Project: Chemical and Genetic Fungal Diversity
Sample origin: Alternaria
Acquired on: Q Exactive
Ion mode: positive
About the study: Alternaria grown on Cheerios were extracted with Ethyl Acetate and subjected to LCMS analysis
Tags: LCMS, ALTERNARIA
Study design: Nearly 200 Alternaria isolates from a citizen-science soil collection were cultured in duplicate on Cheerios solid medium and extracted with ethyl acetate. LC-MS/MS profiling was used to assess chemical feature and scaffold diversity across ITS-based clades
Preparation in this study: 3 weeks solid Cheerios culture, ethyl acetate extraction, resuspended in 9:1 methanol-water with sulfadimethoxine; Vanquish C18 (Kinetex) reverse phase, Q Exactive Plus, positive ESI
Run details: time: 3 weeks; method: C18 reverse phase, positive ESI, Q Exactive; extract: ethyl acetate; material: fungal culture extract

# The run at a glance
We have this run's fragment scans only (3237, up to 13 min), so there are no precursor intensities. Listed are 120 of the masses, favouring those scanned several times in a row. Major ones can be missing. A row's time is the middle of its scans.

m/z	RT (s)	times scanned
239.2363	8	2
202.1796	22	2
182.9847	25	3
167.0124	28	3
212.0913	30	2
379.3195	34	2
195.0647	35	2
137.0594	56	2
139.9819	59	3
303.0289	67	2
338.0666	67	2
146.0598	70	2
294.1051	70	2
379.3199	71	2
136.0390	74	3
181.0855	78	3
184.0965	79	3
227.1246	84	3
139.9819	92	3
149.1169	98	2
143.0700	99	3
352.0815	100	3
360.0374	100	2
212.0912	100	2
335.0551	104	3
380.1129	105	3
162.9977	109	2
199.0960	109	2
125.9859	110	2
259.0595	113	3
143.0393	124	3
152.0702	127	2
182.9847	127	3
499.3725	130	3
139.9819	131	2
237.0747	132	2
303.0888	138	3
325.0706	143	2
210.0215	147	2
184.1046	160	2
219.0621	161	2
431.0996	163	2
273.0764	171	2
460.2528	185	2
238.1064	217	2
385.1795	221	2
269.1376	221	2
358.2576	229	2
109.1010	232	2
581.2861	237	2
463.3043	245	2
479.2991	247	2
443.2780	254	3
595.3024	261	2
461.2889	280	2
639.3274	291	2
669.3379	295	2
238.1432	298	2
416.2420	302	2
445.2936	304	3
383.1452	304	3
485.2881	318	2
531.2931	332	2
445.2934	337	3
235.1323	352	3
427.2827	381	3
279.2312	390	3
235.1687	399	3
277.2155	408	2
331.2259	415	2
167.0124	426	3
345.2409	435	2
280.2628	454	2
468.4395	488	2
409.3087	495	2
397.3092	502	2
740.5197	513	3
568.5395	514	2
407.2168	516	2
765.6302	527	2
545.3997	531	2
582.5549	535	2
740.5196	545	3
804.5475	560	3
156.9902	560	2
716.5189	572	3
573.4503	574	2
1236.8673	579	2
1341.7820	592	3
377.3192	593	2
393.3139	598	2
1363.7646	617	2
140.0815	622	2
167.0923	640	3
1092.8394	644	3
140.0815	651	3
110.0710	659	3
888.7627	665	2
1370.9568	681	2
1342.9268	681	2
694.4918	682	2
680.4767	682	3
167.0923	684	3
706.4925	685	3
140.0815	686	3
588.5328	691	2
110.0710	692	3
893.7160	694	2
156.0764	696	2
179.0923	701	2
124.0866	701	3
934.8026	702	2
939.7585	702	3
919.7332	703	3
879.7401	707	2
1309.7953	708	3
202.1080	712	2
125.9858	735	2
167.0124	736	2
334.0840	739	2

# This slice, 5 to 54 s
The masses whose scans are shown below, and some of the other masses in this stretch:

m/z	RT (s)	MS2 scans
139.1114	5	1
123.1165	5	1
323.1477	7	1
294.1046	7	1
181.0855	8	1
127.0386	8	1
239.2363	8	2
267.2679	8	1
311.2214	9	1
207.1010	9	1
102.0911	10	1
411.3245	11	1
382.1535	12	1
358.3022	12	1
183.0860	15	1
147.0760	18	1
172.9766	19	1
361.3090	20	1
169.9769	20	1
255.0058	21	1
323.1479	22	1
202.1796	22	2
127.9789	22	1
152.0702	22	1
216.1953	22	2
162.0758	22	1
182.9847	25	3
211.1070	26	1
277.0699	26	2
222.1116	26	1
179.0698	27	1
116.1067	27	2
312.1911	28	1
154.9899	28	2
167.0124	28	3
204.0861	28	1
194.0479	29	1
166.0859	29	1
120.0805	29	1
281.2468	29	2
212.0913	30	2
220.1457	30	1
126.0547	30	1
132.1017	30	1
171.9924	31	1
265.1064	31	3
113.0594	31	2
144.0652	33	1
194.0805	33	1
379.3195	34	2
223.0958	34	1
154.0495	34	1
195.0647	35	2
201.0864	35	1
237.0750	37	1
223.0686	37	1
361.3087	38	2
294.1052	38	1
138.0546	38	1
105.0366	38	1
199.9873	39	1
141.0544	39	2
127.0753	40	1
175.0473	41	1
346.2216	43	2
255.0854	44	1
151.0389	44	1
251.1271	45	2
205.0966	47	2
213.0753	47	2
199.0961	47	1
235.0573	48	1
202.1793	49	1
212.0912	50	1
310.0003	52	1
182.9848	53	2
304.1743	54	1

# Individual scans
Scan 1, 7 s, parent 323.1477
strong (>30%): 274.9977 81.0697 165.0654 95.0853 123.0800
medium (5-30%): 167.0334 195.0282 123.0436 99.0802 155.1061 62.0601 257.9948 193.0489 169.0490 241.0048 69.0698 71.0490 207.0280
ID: Fragments with one fitting formula: 169.0490 C8H9O4+, 155.1061 C9H15O2+, 123.0800 C8H11O+, 123.0436 C7H7O2+, 99.0802 C6H11O+, 95.0853 C7H11+, 81.0697 C6H9+, 71.0490 C4H7O+, 69.0698 C5H9+, 62.0601 C2H8NO+.

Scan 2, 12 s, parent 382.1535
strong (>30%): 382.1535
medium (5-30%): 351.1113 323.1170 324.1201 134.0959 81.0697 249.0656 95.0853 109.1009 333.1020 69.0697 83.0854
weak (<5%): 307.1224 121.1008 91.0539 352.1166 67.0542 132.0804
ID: Likely Benzomalvin-A, CN1C(=O)c2ccccc2-n2c(nc3ccccc3c2=O)C1Cc1ccccc1 or a close isomer (C24H19N3O2, [M+H]+). Likely class: Pyrimidodiazepines.
Possible structures for C24H19N3O2 [M+H]+ (probability): Benzomalvin-A, CN1C(=O)c2ccccc2-n2c(nc3ccccc3c2=O)C1Cc1ccccc1, p=0.41; something else, p=0.59
Fragment ions: 67.0542 C5H7+; 69.0697 C5H9+; 81.0697 C6H9+; 83.0854 C6H11+; 91.0539 C7H7+; 95.0853 C7H11+; 132.0804 C9H10N+; 134.0959 C9H12N+; 249.0656 C15H9N2O2+ (C9H11N lost); 307.1224 C22H15N2+ (C2H5NO2 lost); 323.1170 C22H15N2O+ (C2H5NO lost); 333.1020 C23H13N2O+; 351.1113 C23H15N2O2+ (CH5N lost); 382.1535 precursor

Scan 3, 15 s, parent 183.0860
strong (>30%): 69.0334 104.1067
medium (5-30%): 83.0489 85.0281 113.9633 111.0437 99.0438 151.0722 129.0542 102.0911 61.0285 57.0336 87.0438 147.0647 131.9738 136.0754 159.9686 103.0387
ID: C6H15O6+; most likely C6H14O6 as [M+H]+. No structure assigned.
Possible structures for C6H14O6 [M+H]+ (probability): Mannitol, OCC(O)C(O)C(O)C(O)CO, p=0.49; 3-[(1S)-1,2-dihydroxyethoxy]butane-1,2,4-triol, OCC(O)OC(CO)C(O)CO, p=0.04; hexane-1,1,2,4,5,6-hexol, OCC(O)C(O)CC(O)C(O)O, p=0.04; something else, p=0.43
Fragment ions: 57.0336 C3H5O+; 61.0285 C2H5O2+ (C4H10O4 lost); 69.0334 C4H5O+; 83.0489 C5H7O+; 85.0281 C4H5O2+; 87.0438 C4H7O2+; 99.0438 C5H7O2+; 103.0387 C4H7O3+; 111.0437 C6H7O2+; 129.0542 C6H9O3+ (3 H2O lost); 147.0647 C6H11O4+ (2 H2O lost)

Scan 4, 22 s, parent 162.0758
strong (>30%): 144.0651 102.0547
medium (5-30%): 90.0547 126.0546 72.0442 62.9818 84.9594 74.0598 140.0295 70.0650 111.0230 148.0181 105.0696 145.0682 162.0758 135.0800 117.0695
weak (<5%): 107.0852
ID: C6H12NO4+; most likely C6H11NO4 as [M+H]+. No structure assigned.
Fragment ions: 70.0650 C4H8N+ (C2H4O4 lost); 72.0442 C3H6NO+ (C3H6O3 lost); 74.0598 C3H8NO+ (C3H4O3 lost); 90.0547 C3H8NO2+ (C3H4O2 lost); 102.0547 C4H8NO2+ (C2H4O2 lost); 126.0546 C6H8NO2+ (2 H2O lost); 144.0651 C6H10NO3+ (H2O lost); 162.0758 precursor

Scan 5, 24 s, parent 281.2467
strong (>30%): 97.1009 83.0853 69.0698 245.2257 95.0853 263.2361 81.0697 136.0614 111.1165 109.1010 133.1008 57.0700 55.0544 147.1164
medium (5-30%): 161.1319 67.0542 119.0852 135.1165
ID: Composition C18H33O2+; not identified further. Likely class: Fatty Acyls.
Fragment ions: 55.0544 C4H7+; 57.0700 C4H9+; 67.0542 C5H7+; 69.0698 C5H9+; 81.0697 C6H9+; 83.0853 C6H11+ (C12H22O2 lost); 95.0853 C7H11+ (C11H22O2 lost); 97.1009 C7H13+ (C11H20O2 lost); 109.1010 C8H13+ (C10H20O2 lost); 111.1165 C8H15+ (C10H18O2 lost); 119.0852 C9H11+; 133.1008 C10H13+; 135.1165 C10H15+ (C8H18O2 lost); 147.1164 C11H15+; 245.2257 C18H29+ (2 H2O lost); 263.2361 C18H31O+ (H2O lost)

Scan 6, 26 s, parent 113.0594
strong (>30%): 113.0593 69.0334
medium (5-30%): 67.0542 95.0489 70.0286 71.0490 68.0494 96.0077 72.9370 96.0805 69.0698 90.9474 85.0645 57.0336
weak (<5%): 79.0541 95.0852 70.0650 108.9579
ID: Composition C6H9O2+; not identified further.
Possible structures for C6H10O3 [M+H-H2O]+ (probability): (Hydroxyethyl)methacrylate, C=C(C)C(=O)OCCO, p=0.14; something else, p=0.86
Fragment ions: 57.0336 C3H5O+ (C3H4O lost); 67.0542 C5H7+ (CH2O2 lost); 69.0334 C4H5O+ (C2H4O lost); 69.0698 C5H9+ (CO2 lost); 71.0490 C4H7O+ (C2H2O lost); 85.0645 C5H9O+ (CO lost); 95.0489 C6H7O+ (H2O lost); 113.0593 precursor

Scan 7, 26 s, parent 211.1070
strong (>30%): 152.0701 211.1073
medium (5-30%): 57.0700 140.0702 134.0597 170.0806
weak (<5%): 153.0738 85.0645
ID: Composition C10H15N2O3+; not identified further.
Possible structures for C10H14N2O3 [M+H]+ (probability): CC(=O)NCc1c(CO)cnc(C)c1O, p=0.14; CC(=O)NCc1c(O)c(=O)cc(C)n1C, p=0.05; something else, p=0.81
Fragment ions: 57.0700 C4H9+ (C6H6N2O3 lost); 134.0597 C8H8NO+ (C2H7NO2 lost); 140.0702 C7H10NO2+ (C3H5NO lost); 152.0701 C8H10NO2+ (C2H5NO lost); 170.0806 C8H12NO3+ (C2H3N lost); 211.1073 precursor

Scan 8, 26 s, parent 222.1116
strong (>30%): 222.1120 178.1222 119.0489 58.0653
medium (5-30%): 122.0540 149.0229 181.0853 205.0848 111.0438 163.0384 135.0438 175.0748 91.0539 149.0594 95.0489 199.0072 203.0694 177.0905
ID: Composition C12H16NO3+; not identified further.
Fragment ions: 91.0539 C7H7+ (C5H9NO3 lost); 95.0489 C6H7O+ (C6H9NO2 lost); 111.0438 C6H7O2+ (C6H9NO lost); 119.0489 C8H7O+ (C4H9NO2 lost); 135.0438 C8H7O2+ (C4H9NO lost); 149.0229 C8H5O3+ (C4H11N lost); 149.0594 C9H9O2+ (C3H7NO lost); 163.0384 C9H7O3+ (C3H9N lost); 175.0748 C11H11O2+ (CH5NO lost); 177.0905 C11H13O2+ (CH3NO lost); 178.1222 C11H16NO+ (CO2 lost); 181.0853 C10H13O3+ (C2H3N lost); 205.0848 C12H13O3+ (NH3 lost); 222.1120 precursor

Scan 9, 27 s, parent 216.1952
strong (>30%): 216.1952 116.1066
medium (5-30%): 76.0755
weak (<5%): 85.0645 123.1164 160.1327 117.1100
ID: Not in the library, but it fragments like 4-Hydroxy-1-(2-hydroxyethyl)-2,2,6,6-tetramethylpiperidine (CC1(C)CC(O)CC(C)(C)N1CCO) offset by +14.0157 = +CH2. Likely C12H25NO2, observed as [M+H]+. The formula is firmer than the structure.
Fragment ions: 76.0755 C3H10NO+ (C9H16O lost); 85.0645 C5H9O+ (C7H17NO lost); 116.1066 C6H14NO+ (C6H12O lost); 123.1164 C9H15+; 216.1952 precursor

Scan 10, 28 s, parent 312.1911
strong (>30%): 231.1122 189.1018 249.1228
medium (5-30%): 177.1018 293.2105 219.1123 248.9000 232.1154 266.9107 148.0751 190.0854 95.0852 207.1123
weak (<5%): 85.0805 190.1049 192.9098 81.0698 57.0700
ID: C15H26N3O4+; most likely C15H22N2O4 as [M+NH4]+. No structure assigned. Likely class: Benzene and substituted derivatives.
Possible structures for C15H22N2O4 [M+NH4]+ (probability): CCOC(c1ccc(NC(C)=O)cc1)C(CO)NC(C)=O (in silico), p=0.12; something else, p=0.88
Fragment ions: 57.0700 C4H9+; 81.0698 C6H9+; 95.0852 C7H11+; 148.0751 C9H10NO+ (C6H16N2O3 lost); 177.1018 C10H13N2O+ (C5H13NO3 lost); 207.1123 C11H15N2O2+ (C4H11NO2 lost); 219.1123 C12H15N2O2+; 231.1122 C13H15N2O2+; 249.1228 C13H17N2O3+

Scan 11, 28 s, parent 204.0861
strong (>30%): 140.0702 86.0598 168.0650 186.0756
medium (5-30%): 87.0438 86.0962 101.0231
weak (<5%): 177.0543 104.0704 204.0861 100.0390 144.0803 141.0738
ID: C8H14NO5+; most likely C8H13NO5 as [M+H]+. No structure assigned. Likely class: Carboxylic acids and derivatives.
Possible structures for C8H13NO5 [M+H]+ (probability): 4-(3-carboxypropylamino)-4-oxobutanoic acid, O=C(O)CCCNC(=O)CCC(=O)O (in silico), p=0.18; something else, p=0.82
Fragment ions: 86.0598 C4H8NO+ (C4H6O4 lost); 86.0962 C5H12N+ (C3H2O5 lost); 87.0438 C4H7O2+ (C4H7NO3 lost); 100.0390 C4H6NO2+ (C4H8O3 lost); 101.0231 C4H5O3+ (C4H9NO2 lost); 104.0704 C4H10NO2+ (C4H4O3 lost); 140.0702 C7H10NO2+ (CH2O2 + H2O lost); 168.0650 C8H10NO3+ (2 H2O lost); 186.0756 C8H12NO4+ (H2O lost); 204.0861 precursor

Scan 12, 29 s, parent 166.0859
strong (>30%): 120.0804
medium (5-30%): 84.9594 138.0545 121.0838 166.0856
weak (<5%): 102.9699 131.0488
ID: Composition C9H12NO2+; not identified further.
Fragment ions: 120.0804 C8H10N+ (CH2O2 lost); 138.0545 C7H8NO2+ (C2H4 lost); 166.0856 precursor

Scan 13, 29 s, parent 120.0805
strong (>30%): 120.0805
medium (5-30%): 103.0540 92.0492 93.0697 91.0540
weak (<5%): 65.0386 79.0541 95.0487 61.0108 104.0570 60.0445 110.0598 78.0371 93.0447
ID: Composition C8H10N+; not identified further.
Fragment ions: 65.0386 C5H5+ (C3H5N lost); 79.0541 C6H7+ (C2H3N lost); 91.0540 C7H7+ (CH3N lost); 92.0492 C6H6N+ (C2H4 lost); 93.0697 C7H9+ (HCN lost); 103.0540 C8H7+ (NH3 lost); 120.0805 precursor

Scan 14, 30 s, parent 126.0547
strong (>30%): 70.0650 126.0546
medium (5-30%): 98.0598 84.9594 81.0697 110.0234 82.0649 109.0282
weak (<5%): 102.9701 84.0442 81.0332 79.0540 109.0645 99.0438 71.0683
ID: Composition C6H8NO2+; not identified further.
Fragment ions: 70.0650 C4H8N+ (C2O2 lost); 81.0332 C5H5O+ (CH3NO lost); 82.0649 C5H8N+ (CO2 lost); 84.0442 C4H6NO+ (C2H2O lost); 98.0598 C5H8NO+ (CO lost); 109.0282 C6H5O2+ (NH3 lost); 110.0234 C5H4NO2+ (CH4 lost); 126.0546 precursor

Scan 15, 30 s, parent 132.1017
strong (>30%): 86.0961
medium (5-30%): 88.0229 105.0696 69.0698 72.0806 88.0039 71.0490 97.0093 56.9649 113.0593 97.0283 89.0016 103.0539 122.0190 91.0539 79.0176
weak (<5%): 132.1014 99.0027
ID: C6H14NO2+; most likely C6H13NO2 as [M+H]+. No structure assigned. Likely class: Carboxylic acids and derivatives.
Possible structures for C6H13NO2 [M+H]+ (probability): Leucine, CC(C)CC(N)C(=O)O, p=0.47; Isoleucine, CCC(C)C(N)C(=O)O, p=0.08; Norleucine, CCCCC(N)C(=O)O, p=0.03; something else, p=0.42
Fragment ions: 69.0698 C5H9+ (CH5NO2 lost); 71.0490 C4H7O+ (C2H7NO lost); 72.0806 C4H10N+ (C2H4O2 lost); 86.0961 C5H12N+ (CH2O2 lost); 132.1014 precursor

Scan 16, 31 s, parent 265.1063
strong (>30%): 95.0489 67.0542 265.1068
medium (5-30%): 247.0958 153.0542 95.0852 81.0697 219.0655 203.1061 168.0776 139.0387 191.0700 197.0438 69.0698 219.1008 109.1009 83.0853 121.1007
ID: Composition C14H17O5+; not identified further.
Fragment ions: 67.0542 C5H7+ (C9H10O5 lost); 69.0698 C5H9+ (C9H8O5 lost); 81.0697 C6H9+ (C8H8O5 lost); 83.0853 C6H11+ (C8H6O5 lost); 95.0489 C6H7O+ (C8H10O4 lost); 95.0852 C7H11+ (C7H6O5 lost); 109.1009 C8H13+ (C6H4O5 lost); 121.1007 C9H13+ (C5H4O5 lost); 139.0387 C7H7O3+ (C7H10O2 lost); 153.0542 C8H9O3+ (C6H8O2 lost); 168.0776 C9H12O3+•; 191.0700 C11H11O3+ (C3H6O2 lost); 197.0438 C9H9O5+ (C5H8 lost); 203.1061 C13H15O2+ (CH2O3 lost); 219.0655 C12H11O4+ (C2H6O lost); 219.1008 C13H15O3+ (CH2O2 lost); 247.0958 C14H15O4+ (H2O lost); 265.1068 precursor

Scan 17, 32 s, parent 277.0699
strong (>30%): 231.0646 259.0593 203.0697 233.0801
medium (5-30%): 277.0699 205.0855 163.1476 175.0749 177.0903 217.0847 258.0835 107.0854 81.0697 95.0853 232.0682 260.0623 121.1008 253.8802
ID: C14H13O6+; most likely C14H12O6 as [M+H]+. No structure assigned.
Fragment ions: 81.0697 C6H9+ (C8H4O6 lost); 175.0749 C11H11O2+ (C3H2O4 lost); 177.0903 C11H13O2+ (C3O4 lost); 203.0697 C12H11O3+ (C2H2O3 lost); 205.0855 C12H13O3+ (C2O3 lost); 231.0646 C13H11O4+ (CH2O2 lost); 233.0801 C13H13O4+ (CO2 lost); 259.0593 C14H11O5+ (H2O lost); 277.0699 precursor

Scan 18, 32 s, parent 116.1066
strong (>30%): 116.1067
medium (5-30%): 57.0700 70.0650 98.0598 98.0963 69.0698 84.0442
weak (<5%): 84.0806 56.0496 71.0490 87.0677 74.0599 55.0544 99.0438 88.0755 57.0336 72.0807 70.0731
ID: Composition C6H14NO+; not identified further. May be an in-source fragment.
Fragment ions: 55.0544 C4H7+ (C2H7NO lost); 56.0496 C3H6N+ (C3H8O lost); 57.0336 C3H5O+ (C3H9N lost); 57.0700 C4H9+ (C2H5NO lost); 69.0698 C5H9+ (CH5NO lost); 70.0650 C4H8N+ (C2H6O lost); 71.0490 C4H7O+ (C2H7N lost); 72.0807 C4H10N+ (C2H4O lost); 74.0599 C3H8NO+ (C3H6 lost); 84.0806 C5H10N+ (CH4O lost); 88.0755 C4H10NO+ (C2H4 lost); 98.0963 C6H12N+ (H2O lost); 116.1067 precursor

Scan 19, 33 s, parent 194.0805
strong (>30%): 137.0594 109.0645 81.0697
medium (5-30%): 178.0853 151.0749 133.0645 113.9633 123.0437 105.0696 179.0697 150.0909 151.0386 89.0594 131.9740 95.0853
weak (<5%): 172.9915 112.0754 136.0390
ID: Composition C10H12NO3+; not identified further.
Fragment ions: 81.0697 C6H9+ (C4H3NO3 lost); 89.0594 C4H9O2+ (C6H3NO lost); 95.0853 C7H11+ (C3HNO3 lost); 105.0696 C8H9+ (C2H3NO3 lost); 109.0645 C7H9O+ (C3H3NO2 lost); 112.0754 C6H10NO+ (C4H2O2 lost); 123.0437 C7H7O2+ (C3H5NO lost); 133.0645 C9H9O+ (CH3NO2 lost); 136.0390 C7H6NO2+ (C3H6O lost); 137.0594 C8H9O2+ (C2H3NO lost); 150.0909 C9H12NO+ (CO2 lost); 151.0386 C8H7O3+ (C2H5N lost); 151.0749 C9H11O2+ (HNCO lost)

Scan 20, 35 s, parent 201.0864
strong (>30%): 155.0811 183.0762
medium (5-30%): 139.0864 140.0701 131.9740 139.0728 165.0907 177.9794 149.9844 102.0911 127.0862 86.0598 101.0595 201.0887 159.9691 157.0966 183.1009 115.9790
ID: C8H13N2O4+; most likely C8H12N2O4 as [M+H]+. No structure assigned.
Fragment ions: 86.0598 C4H8NO+ (C4H5NO3 lost); 101.0595 C5H9O2+ (C3H4N2O2 lost); 102.0911 C5H12NO+ (C3HNO3 lost); 127.0862 C6H11N2O+ (C2H2O3 lost); 139.0864 C7H11N2O+ (CH2O3 lost); 140.0701 C7H10NO2+ (CH3NO2 lost); 155.0811 C7H11N2O2+ (CH2O2 lost); 157.0966 C7H13N2O2+ (CO2 lost); 183.0762 C8H11N2O3+ (H2O lost); 201.0887 precursor

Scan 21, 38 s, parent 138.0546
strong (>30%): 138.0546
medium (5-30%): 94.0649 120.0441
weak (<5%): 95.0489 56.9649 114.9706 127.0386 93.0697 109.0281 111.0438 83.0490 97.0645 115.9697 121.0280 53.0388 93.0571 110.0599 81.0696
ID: Composition C7H8NO2+; not identified further.
Fragment ions: 53.0388 C4H5+ (C3H3NO2 lost); 83.0490 C5H7O+ (C2HNO lost); 94.0649 C6H8N+ (CO2 lost); 95.0489 C6H7O+ (HNCO lost); 109.0281 C6H5O2+ (CH3N lost); 110.0599 C6H8NO+ (CO lost); 111.0438 C6H7O2+ (HCN lost); 120.0441 C7H6NO+ (H2O lost); 121.0280 C7H5O2+ (NH3 lost); 138.0546 precursor

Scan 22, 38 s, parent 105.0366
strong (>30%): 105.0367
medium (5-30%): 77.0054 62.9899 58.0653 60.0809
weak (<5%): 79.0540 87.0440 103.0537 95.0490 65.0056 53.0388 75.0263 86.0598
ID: C4H9OS+; most likely C4H8OS as [M+H]+. No structure assigned.
Possible structures for C4H8OS [M+H]+ (probability): tetrahydrothiophene 1-oxide, O=S1CCCC1, p=0.26; something else, p=0.74
Fragment ions: 53.0388 C4H5+; 62.9899 CH3OS+ (C3H6 lost); 65.0056 CH5OS+ (C3H4 lost); 75.0263 C3H7S+ (CH2O lost); 77.0054 C2H5OS+ (C2H4 lost); 105.0367 precursor

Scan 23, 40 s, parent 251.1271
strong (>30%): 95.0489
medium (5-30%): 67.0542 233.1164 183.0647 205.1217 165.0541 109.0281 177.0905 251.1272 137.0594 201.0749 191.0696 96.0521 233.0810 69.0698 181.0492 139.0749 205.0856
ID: C14H19O4+; most likely C14H18O4 as [M+H]+. No structure assigned.
Possible structures for C14H18O4 [M+H]+ (probability): CC=CC=CC(=O)CCC1(C)OC(O)=C(C)C1=O, p=0.15; CC=CC=CC(=O)C1CC(C)(O)C(O)=C(C)C1=O (in silico), p=0.03; something else, p=0.82
Fragment ions: 67.0542 C5H7+ (C9H12O4 lost); 69.0698 C5H9+ (C9H10O4 lost); 95.0489 C6H7O+ (C8H12O3 lost); 109.0281 C6H5O2+ (C8H14O2 lost); 137.0594 C8H9O2+ (C6H10O2 lost); 139.0749 C8H11O2+ (C6H8O2 lost); 165.0541 C9H9O3+ (C5H10O lost); 177.0905 C11H13O2+ (C3H6O2 lost); 181.0492 C9H9O4+ (C5H10 lost); 183.0647 C9H11O4+ (C5H8 lost); 191.0696 C11H11O3+ (C3H8O lost); 205.0856 C12H13O3+ (C2H6O lost); 205.1217 C13H17O2+ (CH2O2 lost); 233.1164 C14H17O3+ (H2O lost); 251.1272 precursor

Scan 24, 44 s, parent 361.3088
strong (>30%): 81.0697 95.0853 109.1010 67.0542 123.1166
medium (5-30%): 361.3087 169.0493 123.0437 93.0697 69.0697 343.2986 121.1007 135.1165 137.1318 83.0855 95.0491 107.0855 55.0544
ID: Composition C24H41O2+; not identified further.
Fragment ions: 55.0544 C4H7+; 67.0542 C5H7+; 69.0697 C5H9+; 81.0697 C6H9+; 83.0855 C6H11+; 93.0697 C7H9+; 95.0491 C6H7O+; 95.0853 C7H11+; 107.0855 C8H11+; 109.1010 C8H13+; 121.1007 C9H13+; 123.0437 C7H7O2+; 123.1166 C9H15+; 135.1165 C10H15+; 137.1318 C10H17+; 343.2986 C24H39O+ (H2O lost); 361.3087 precursor

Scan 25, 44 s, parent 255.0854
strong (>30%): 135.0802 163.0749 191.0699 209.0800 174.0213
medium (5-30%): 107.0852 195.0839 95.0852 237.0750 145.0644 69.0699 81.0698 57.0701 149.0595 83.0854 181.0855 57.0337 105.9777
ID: C12H15O6+; most likely C12H14O6 as [M+H]+. No structure assigned.
Fragment ions: 57.0337 C3H5O+ (C9H10O5 lost); 57.0701 C4H9+ (C8H6O6 lost); 69.0699 C5H9+ (C7H6O6 lost); 81.0698 C6H9+ (C6H6O6 lost); 83.0854 C6H11+ (C6H4O6 lost); 95.0852 C7H11+ (C5H4O6 lost); 107.0852 C8H11+ (C4H4O6 lost); 135.0802 C9H11O+ (C3H4O5 lost); 145.0644 C10H9O+ (C2H6O5 lost); 149.0595 C9H9O2+ (C3H6O4 lost); 163.0749 C10H11O2+ (C2H4O4 lost); 181.0855 C10H13O3+ (C2H2O3 lost); 191.0699 C11H11O3+ (CH2O2 + H2O lost); 209.0800 C11H13O4+ (CH2O2 lost); 237.0750 C12H13O5+ (H2O lost)

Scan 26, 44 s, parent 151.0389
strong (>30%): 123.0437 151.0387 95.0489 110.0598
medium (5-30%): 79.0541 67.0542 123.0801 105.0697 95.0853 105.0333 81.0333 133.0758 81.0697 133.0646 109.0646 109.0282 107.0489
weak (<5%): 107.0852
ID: Composition C8H7O3+; not identified further.
Fragment ions: 67.0542 C5H7+ (C3O3 lost); 79.0541 C6H7+ (C2O3 lost); 81.0333 C5H5O+ (C3H2O2 lost); 95.0489 C6H7O+ (C2O2 lost); 105.0333 C7H5O+ (CH2O2 lost); 107.0489 C7H7O+ (CO2 lost); 109.0282 C6H5O2+ (C2H2O lost); 123.0437 C7H7O2+ (CO lost); 151.0387 precursor

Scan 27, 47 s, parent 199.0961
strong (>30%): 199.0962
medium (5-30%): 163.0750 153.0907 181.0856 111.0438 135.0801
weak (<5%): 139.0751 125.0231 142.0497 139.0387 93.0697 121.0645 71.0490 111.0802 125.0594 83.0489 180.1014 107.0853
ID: C10H15O4+; most likely C10H14O4 as [M+H]+. No structure assigned.
Fragment ions: 71.0490 C4H7O+ (C6H8O3 lost); 83.0489 C5H7O+ (C5H8O3 lost); 93.0697 C7H9+ (C3H6O4 lost); 107.0853 C8H11+ (C2H4O4 lost); 111.0438 C6H7O2+ (C4H8O2 lost); 111.0802 C7H11O+ (C3H4O3 lost); 121.0645 C8H9O+ (C2H6O3 lost); 125.0231 C6H5O3+ (C4H10O lost); 125.0594 C7H9O2+ (C3H6O2 lost); 135.0801 C9H11O+ (CH2O2 + H2O lost); 139.0387 C7H7O3+ (C3H8O lost); 139.0751 C8H11O2+ (C2H4O2 lost); 153.0907 C9H13O2+ (CH2O2 lost); 163.0750 C10H11O2+ (2 H2O lost); 181.0856 C10H13O3+ (H2O lost); 199.0962 precursor

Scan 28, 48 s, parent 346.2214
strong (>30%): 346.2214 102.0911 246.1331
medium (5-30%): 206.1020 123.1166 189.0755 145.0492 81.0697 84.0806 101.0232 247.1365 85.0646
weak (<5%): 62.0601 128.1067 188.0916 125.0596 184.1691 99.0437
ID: C17H32NO6+; most likely C17H31NO6 as [M+H]+. No structure assigned.
Possible structures for C17H31NO6 [M+H]+ (probability): CC1(C)CC(O)CC(C)(C)N1CCOC(=O)CCC(=O)OCCO (in silico), p=0.16; COC(=O)CC(OCCN1C(C)(C)CC(O)CC1(C)C)C(=O)OC, p=0.03; something else, p=0.81
Fragment ions: 62.0601 C2H8NO+; 81.0697 C6H9+; 84.0806 C5H10N+; 85.0646 C5H9O+; 101.0232 C4H5O3+; 102.0911 C5H12NO+; 123.1166 C9H15+; 125.0596 C7H9O2+; 128.1067 C7H14NO+; 145.0492 C6H9O4+; 188.0916 C8H14NO4+ (C9H18O2 lost); 189.0755 C8H13O5+ (C9H19NO lost); 206.1020 C8H16NO5+ (C9H16O lost); 246.1331 C11H20NO5+ (C6H12O lost); 346.2214 precursor

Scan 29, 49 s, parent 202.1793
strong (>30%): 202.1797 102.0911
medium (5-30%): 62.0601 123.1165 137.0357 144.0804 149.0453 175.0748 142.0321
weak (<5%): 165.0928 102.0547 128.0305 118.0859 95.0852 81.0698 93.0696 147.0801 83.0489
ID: Composition C11H24NO2+; not identified further.
Fragment ions: 62.0601 C2H8NO+ (C9H16O lost); 81.0698 C6H9+; 83.0489 C5H7O+; 93.0696 C7H9+; 95.0852 C7H11+; 102.0547 C4H8NO2+ (C7H16 lost); 102.0911 C5H12NO+ (C6H12O lost); 118.0859 C5H12NO2+ (C6H12 lost); 123.1165 C9H15+; 202.1797 precursor

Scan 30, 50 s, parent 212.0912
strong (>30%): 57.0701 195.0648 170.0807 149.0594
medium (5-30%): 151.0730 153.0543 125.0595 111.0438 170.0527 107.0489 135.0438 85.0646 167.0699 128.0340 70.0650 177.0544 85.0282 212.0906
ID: Composition C10H14NO4+; not identified further.
Fragment ions: 57.0701 C4H9+ (C6H5NO4 lost); 70.0650 C4H8N+ (C6H6O4 lost); 85.0282 C4H5O2+ (C6H9NO2 lost); 85.0646 C5H9O+ (C5H5NO3 lost); 107.0489 C7H7O+ (C3H7NO3 lost); 111.0438 C6H7O2+ (C4H7NO2 lost); 125.0595 C7H9O2+ (C3H5NO2 lost); 128.0340 C5H6NO3+ (C5H8O lost); 135.0438 C8H7O2+ (C2H7NO2 lost); 149.0594 C9H9O2+ (CH5NO2 lost); 153.0543 C8H9O3+ (C2H5NO lost); 167.0699 C9H11O3+ (CH3NO lost); 170.0807 C8H12NO3+ (C2H2O lost); 177.0544 C10H9O3+ (H2O + NH3 lost); 195.0648 C10H11O4+ (NH3 lost); 212.0906 precursor

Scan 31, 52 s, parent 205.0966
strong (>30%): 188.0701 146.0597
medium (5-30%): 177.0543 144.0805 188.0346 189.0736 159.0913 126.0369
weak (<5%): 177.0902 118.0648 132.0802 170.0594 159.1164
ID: [M+H]+ of C11H12N2O2. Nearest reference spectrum Tryptophan, NC(Cc1c[nH]c2ccccc12)C(=O)O; the fit is partial, so an isomer is as likely. Ambiguous: O=C(O)CNCc1c[nH]c2ccccc12 fits too. Class: Indoles and derivatives.
Fragment ions: 118.0648 C8H8N+ (C3H5NO2 lost); 132.0802 C9H10N+ (C2H3NO2 lost); 144.0805 C10H10N+ (CH3NO2 lost); 146.0597 C9H8NO+ (C2H5NO lost); 159.0913 C10H11N2+ (CH2O2 lost); 170.0594 C11H8NO+ (H2O + NH3 lost); 188.0701 C11H10NO2+ (NH3 lost)

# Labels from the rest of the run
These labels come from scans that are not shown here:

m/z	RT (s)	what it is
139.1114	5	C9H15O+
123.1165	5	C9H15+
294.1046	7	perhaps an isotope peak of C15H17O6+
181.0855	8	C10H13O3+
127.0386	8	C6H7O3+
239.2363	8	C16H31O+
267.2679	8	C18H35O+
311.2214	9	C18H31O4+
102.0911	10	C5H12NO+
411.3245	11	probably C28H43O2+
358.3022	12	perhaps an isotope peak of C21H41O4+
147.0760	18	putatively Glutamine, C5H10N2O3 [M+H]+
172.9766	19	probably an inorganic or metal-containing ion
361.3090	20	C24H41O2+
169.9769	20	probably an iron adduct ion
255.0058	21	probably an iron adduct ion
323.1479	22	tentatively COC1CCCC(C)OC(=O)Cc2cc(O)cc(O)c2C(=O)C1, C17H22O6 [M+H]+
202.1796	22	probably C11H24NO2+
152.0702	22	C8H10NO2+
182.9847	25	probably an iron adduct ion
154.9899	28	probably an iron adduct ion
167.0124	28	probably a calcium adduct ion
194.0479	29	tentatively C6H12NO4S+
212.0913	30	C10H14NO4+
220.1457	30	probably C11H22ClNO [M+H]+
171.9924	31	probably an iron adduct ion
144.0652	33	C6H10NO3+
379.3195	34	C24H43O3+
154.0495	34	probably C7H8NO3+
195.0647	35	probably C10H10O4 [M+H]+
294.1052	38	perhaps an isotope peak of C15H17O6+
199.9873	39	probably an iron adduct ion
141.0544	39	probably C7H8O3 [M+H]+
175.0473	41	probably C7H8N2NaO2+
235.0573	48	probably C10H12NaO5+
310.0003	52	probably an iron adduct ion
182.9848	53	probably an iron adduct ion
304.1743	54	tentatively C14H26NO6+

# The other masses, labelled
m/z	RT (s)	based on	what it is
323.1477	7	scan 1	unknown
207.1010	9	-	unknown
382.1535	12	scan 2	likely Benzomalvin-A or an isomer, C24H19N3O2 [M+H]+
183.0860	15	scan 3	probably C6H14O6 [M+H]+
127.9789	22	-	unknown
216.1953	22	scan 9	probably C12H25NO2 [M+H]+
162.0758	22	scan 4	probably C6H11NO4 [M+H]+
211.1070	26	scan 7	C10H15N2O3+
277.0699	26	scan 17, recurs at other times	probably C14H12O6 [M+H]+ (perhaps background, or a peak's tail)
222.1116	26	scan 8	C12H16NO3+
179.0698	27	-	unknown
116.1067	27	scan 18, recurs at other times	C6H14NO+ (perhaps background, or a peak's tail)
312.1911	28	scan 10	probably C15H22N2O4 [M+NH4]+
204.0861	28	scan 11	probably C8H13NO5 [M+H]+
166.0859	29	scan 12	C9H12NO2+
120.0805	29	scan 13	C8H10N+
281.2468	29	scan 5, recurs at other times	C18H33O2+ (perhaps background, or a peak's tail)
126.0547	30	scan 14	C6H8NO2+
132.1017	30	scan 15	probably C6H13NO2 [M+H]+
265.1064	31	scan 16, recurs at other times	C14H17O5+ (perhaps background, or a peak's tail)
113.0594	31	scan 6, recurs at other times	C6H9O2+ (perhaps background, or a peak's tail)
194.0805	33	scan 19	C10H12NO3+
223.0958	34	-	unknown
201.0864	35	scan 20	probably C8H12N2O4 [M+H]+
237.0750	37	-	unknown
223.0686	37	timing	probably [M+Na]+ of the molecule that gives 201.0864 (C8H12N2O4)
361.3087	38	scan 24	C24H41O2+
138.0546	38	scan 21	C7H8NO2+
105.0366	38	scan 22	probably C4H8OS [M+H]+
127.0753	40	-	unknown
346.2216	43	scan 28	probably C17H31NO6 [M+H]+
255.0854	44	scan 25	probably C12H14O6 [M+H]+
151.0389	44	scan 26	C8H7O3+
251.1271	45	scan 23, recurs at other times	probably C14H18O4 [M+H]+ (perhaps background, or a peak's tail)
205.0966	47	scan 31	tentatively Tryptophan or an isomer, C11H12N2O2 [M+H]+
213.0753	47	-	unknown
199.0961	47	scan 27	probably C10H14O4 [M+H]+
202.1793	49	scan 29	C11H24NO2+
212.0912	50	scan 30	C10H14NO4+

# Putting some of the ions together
- At 35 s, 2 masses probably come from one molecule, C8H12N2O4: 201.0864 [M+H]+ and 223.0686 [M+Na]+.